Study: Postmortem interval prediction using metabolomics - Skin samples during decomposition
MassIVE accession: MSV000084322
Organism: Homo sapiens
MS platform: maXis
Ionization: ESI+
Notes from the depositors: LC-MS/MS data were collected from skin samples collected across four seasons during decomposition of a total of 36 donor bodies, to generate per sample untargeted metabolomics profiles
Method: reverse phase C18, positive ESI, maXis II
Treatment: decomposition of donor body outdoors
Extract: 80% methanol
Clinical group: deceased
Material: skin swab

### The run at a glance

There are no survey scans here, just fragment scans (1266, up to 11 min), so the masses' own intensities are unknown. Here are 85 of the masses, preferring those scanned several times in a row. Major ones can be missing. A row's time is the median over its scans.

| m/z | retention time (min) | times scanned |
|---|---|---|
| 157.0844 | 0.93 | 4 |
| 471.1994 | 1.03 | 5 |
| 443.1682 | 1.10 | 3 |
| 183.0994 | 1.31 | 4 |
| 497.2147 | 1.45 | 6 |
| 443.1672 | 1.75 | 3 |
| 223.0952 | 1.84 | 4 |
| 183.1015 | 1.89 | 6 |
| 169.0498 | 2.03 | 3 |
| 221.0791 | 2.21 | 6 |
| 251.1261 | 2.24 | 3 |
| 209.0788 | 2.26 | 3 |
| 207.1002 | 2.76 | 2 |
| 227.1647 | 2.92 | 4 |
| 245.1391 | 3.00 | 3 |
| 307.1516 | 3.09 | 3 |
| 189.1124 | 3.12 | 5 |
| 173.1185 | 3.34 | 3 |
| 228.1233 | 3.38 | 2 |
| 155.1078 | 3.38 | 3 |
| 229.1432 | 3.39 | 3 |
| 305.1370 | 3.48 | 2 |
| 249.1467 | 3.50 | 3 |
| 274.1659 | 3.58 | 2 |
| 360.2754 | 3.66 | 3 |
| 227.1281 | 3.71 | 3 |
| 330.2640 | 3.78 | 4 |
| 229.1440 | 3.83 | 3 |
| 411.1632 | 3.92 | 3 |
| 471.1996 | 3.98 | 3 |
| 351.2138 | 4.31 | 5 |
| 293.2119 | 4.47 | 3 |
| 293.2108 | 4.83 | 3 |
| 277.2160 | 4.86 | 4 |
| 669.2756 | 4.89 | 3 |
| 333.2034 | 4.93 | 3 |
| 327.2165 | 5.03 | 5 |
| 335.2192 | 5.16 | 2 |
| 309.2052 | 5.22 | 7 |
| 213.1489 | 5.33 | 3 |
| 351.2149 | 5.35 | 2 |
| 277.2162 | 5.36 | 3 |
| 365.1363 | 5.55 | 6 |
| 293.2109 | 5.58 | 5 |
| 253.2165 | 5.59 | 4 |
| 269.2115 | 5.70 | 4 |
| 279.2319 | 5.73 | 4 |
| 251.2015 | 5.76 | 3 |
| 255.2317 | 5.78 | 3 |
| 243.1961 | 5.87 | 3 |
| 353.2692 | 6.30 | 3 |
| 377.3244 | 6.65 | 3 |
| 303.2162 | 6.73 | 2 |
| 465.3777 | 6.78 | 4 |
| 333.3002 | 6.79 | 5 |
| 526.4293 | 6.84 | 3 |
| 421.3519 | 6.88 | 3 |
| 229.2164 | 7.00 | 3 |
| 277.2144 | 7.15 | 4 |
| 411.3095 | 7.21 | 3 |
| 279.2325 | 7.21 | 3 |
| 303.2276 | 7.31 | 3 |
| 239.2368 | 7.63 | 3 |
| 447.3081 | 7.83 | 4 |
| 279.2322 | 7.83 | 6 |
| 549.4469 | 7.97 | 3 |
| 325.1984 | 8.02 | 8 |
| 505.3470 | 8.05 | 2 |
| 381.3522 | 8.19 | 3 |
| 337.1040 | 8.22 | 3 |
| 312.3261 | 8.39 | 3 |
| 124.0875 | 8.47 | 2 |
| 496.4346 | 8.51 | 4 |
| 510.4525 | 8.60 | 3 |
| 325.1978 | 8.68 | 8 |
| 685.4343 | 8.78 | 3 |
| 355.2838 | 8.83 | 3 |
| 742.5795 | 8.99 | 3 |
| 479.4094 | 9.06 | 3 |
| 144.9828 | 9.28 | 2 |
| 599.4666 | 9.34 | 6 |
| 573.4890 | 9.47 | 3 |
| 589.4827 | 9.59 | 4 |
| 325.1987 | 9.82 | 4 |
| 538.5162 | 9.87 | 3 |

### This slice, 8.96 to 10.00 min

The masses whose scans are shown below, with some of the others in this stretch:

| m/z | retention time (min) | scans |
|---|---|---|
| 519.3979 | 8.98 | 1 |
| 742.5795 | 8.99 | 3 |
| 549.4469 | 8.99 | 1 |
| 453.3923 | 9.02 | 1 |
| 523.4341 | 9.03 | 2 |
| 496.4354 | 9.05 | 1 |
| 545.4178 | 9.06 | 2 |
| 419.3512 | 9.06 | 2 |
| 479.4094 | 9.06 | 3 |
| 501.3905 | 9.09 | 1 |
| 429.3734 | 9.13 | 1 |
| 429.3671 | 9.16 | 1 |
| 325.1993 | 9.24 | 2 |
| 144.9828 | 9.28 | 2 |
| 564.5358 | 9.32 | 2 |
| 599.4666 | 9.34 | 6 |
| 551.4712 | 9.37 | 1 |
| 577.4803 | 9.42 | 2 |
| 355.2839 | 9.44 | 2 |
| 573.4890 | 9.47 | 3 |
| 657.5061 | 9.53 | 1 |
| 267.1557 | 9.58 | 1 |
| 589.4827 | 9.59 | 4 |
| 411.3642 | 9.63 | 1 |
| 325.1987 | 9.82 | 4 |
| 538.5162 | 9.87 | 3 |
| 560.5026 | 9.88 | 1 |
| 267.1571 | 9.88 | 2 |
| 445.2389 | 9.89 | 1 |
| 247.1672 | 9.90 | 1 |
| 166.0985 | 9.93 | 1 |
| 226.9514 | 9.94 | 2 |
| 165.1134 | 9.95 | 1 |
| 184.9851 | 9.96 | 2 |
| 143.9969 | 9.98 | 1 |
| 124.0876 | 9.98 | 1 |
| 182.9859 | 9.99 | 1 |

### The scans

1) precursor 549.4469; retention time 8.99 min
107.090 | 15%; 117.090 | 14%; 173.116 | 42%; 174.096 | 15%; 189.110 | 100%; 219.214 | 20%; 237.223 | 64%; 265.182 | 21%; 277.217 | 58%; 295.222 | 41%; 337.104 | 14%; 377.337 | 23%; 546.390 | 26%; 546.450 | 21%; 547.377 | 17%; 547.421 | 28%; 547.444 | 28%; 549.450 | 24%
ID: Tentative composition C32H62NaO5+. This ion alone may not settle the call.
Assigned peaks: 117.090 = C6H13O2+; 173.116 = C9H17O3+; 189.110 = C9H17O4+; 237.223 = C16H29O+; 265.182 = C16H25O3+; 277.217 = C18H29O2+; 295.222 = C16H32NaO3+; 377.337 = C23H46NaO2+

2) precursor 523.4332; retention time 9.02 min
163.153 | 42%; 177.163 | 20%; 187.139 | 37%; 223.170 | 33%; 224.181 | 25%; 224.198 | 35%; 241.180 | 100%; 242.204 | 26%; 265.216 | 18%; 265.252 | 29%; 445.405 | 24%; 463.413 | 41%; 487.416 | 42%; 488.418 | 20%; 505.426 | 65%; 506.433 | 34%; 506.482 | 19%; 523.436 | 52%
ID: Tentative composition C32H59O5+.
Assigned peaks: 177.163 = C13H21+; 223.170 = C14H23O2+; 241.180 = C14H25O3+; 265.216 = C17H29O2+; 265.252 = C18H33O+; 445.405 = C30H53O2+ (loss of C2H6O3); 463.413 = C30H55O3+ (loss of C2H4O2); 487.416 = C32H55O3+ (loss of 2 H2O); 505.426 = C32H57O4+ (loss of H2O); 523.436 = C32H59O5+ precursor

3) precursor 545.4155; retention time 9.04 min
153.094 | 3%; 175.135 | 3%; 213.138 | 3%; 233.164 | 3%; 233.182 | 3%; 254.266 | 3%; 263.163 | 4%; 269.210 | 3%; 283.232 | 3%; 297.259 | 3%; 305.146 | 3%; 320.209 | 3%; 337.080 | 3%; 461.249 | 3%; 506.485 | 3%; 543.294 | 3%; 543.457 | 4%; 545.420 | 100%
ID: Tentative composition C32H58NaO5+. This ion alone may not settle the call.

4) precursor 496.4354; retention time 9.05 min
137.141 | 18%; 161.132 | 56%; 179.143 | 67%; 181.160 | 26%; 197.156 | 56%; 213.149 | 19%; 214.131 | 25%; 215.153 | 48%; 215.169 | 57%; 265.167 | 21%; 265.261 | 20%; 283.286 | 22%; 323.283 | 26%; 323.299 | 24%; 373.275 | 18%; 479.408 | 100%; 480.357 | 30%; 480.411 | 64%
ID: Tentative composition C30H58NO4+. This ion alone may not settle the call.
Assigned peaks: 161.132 = C12H17+; 179.143 = C12H19O+; 181.160 = C12H21O+; 197.156 = C12H21O2+; 213.149 = C12H21O3+; 479.408 = C30H55O4+ (loss of NH3)

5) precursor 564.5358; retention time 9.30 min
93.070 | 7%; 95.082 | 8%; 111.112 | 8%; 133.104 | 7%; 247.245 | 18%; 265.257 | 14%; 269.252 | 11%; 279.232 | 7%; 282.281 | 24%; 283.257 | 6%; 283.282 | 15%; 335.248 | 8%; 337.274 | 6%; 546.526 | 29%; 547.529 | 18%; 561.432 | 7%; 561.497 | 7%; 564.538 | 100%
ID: Tentative composition C36H70NO3+.

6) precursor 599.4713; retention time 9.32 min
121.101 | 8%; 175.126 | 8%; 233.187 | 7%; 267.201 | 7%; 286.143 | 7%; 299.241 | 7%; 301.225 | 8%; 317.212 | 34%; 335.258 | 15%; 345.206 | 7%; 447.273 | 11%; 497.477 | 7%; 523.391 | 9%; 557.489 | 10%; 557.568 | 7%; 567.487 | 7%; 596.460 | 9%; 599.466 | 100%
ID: Tentative composition C38H63O5+. This scan alone may not settle the call.

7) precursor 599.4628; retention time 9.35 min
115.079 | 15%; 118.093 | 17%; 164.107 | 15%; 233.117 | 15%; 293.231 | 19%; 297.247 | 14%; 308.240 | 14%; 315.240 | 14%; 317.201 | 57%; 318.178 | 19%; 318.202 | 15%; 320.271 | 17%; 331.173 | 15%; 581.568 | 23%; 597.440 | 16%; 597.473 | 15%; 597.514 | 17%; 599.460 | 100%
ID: Tentative composition C38H63O5+. This scan alone may not settle the call. Much of the strong signal is not assigned to this ion.

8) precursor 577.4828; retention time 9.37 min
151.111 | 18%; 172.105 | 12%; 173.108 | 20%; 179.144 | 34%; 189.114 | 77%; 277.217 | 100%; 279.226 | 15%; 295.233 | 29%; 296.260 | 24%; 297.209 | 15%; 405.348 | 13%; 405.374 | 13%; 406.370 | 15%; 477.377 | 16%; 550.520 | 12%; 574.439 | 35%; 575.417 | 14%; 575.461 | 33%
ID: Tentative composition C36H65O5+.

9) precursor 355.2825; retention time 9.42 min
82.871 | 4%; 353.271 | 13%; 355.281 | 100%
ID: Tentative composition C21H39O4+. This scan alone may not settle the call.

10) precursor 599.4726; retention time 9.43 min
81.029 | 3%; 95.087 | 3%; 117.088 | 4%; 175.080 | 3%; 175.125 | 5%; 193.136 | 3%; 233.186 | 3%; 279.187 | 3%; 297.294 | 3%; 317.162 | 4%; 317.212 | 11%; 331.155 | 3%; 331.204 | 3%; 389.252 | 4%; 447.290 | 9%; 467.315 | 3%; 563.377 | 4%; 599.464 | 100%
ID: Tentative composition C38H63O5+. This scan alone may not settle the call.

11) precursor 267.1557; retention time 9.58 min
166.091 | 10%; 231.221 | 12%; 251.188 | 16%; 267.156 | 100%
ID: Tentative composition C15H23O4+. This scan alone may not settle the call.

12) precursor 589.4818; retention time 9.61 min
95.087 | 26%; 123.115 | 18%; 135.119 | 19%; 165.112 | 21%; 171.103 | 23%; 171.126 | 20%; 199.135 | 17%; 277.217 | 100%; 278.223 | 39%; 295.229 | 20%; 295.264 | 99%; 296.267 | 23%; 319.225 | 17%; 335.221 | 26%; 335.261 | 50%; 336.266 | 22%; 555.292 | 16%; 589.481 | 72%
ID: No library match. No confident formula. Fragments with one fitting formula: 135.119 C10H15+, 95.087 C7H11+.

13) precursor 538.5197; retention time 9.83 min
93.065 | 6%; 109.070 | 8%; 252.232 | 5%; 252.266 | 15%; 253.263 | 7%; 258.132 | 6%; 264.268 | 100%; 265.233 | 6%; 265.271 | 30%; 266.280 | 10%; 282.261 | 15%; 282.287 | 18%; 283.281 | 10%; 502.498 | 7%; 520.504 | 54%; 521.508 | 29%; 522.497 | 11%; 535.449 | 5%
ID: Likely the lipid Cer 34:1;O2 (C34H67NO3, [M+H]+).
Assigned peaks: 252.232 = C16H30NO+; 252.266 = C17H34N+; 264.268 = C18H34N+; 502.498 = C34H64NO+ (loss of 2 H2O); 520.504 = C34H66NO2+ (loss of H2O)

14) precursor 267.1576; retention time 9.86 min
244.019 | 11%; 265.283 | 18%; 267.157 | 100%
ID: Composition C13H24NaO4+; not identified further. This scan alone may not settle the call.

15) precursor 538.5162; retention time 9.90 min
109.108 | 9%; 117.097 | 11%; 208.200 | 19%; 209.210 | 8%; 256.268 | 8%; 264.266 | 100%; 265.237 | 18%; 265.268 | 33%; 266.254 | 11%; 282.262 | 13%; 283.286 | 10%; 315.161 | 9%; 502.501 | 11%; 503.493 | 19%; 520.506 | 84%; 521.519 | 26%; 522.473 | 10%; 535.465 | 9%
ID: Likely the lipid Cer 34:1;O2 (C34H67NO3, [M+H]+).
Assigned peaks: 264.266 = C18H34N+; 502.501 = C34H64NO+ (loss of 2 H2O); 520.506 = C34H66NO2+ (loss of H2O)

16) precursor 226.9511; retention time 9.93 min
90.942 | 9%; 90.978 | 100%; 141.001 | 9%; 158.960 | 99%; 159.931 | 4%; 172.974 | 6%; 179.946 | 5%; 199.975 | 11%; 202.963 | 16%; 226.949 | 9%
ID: Reads as salt cluster ion. This scan alone may not settle the call.

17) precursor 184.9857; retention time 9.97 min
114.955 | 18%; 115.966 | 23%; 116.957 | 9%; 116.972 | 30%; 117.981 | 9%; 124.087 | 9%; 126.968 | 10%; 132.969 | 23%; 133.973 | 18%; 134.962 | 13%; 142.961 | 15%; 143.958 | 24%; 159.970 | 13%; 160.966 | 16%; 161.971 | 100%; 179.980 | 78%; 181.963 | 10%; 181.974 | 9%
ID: Reads as inorganic or metal-containing ion. This scan alone may not settle the call.

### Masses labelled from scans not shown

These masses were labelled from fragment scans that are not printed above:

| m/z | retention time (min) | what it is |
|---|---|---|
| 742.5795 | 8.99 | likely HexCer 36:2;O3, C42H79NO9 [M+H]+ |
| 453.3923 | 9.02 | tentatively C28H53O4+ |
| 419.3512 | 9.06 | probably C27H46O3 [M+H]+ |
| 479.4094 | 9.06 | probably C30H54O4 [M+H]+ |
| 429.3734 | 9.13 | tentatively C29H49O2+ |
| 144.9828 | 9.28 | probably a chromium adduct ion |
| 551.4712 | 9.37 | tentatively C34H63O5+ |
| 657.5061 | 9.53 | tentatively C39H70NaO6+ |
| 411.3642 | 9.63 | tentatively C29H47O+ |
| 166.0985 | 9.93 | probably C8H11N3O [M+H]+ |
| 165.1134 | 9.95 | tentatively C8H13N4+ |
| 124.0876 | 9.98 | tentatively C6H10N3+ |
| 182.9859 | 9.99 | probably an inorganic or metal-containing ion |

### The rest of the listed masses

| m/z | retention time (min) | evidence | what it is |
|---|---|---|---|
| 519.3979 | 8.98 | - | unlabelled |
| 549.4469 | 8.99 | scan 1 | tentatively C32H62NaO5+ |
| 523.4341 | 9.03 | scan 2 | tentatively C32H59O5+ |
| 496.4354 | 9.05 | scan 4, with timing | probably [M+NH4]+ of the molecule that gives 479.4094 (C30H54O4) |
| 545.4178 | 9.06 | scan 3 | tentatively C32H58NaO5+ |
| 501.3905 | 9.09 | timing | probably [M+Na]+ of the molecule that gives 479.4094 (C30H54O4) |
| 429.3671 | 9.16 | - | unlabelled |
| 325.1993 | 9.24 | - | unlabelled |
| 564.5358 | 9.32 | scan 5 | tentatively C36H70NO3+ |
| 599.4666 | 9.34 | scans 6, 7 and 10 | tentatively C38H63O5+ |
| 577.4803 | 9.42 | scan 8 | tentatively C36H65O5+ |
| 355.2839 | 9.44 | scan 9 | tentatively C21H39O4+ |
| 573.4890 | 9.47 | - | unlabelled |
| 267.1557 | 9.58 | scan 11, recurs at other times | tentatively C15H23O4+ (perhaps background, or a peak's tail) |
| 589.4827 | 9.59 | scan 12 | unlabelled |
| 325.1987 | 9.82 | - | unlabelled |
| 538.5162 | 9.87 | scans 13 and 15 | likely Cer 34:1;O2, C34H67NO3 [M+H]+ |
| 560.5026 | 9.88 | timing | probably [M+Na]+ of the molecule that gives 538.5162 (likely Cer 34:1;O2) |
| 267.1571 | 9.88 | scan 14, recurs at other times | probably C13H24NaO4+ (perhaps background, or a peak's tail) |
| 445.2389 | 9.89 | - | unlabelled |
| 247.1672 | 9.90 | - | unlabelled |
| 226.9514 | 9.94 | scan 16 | probably a salt cluster ion |
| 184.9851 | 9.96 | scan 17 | probably an inorganic or metal-containing ion |
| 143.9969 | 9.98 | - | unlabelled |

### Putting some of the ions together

- At 9.06 min, 3 masses probably come from one molecule, C30H54O4: 479.4094 [M+H]+, 501.3905 [M+Na]+ and 496.4354 [M+NH4]+.
- At 9.87 min, 2 masses probably come from one molecule, likely Cer 34:1;O2 (C34H67NO3): 538.5162 [M+H]+ and 560.5026 [M+Na]+.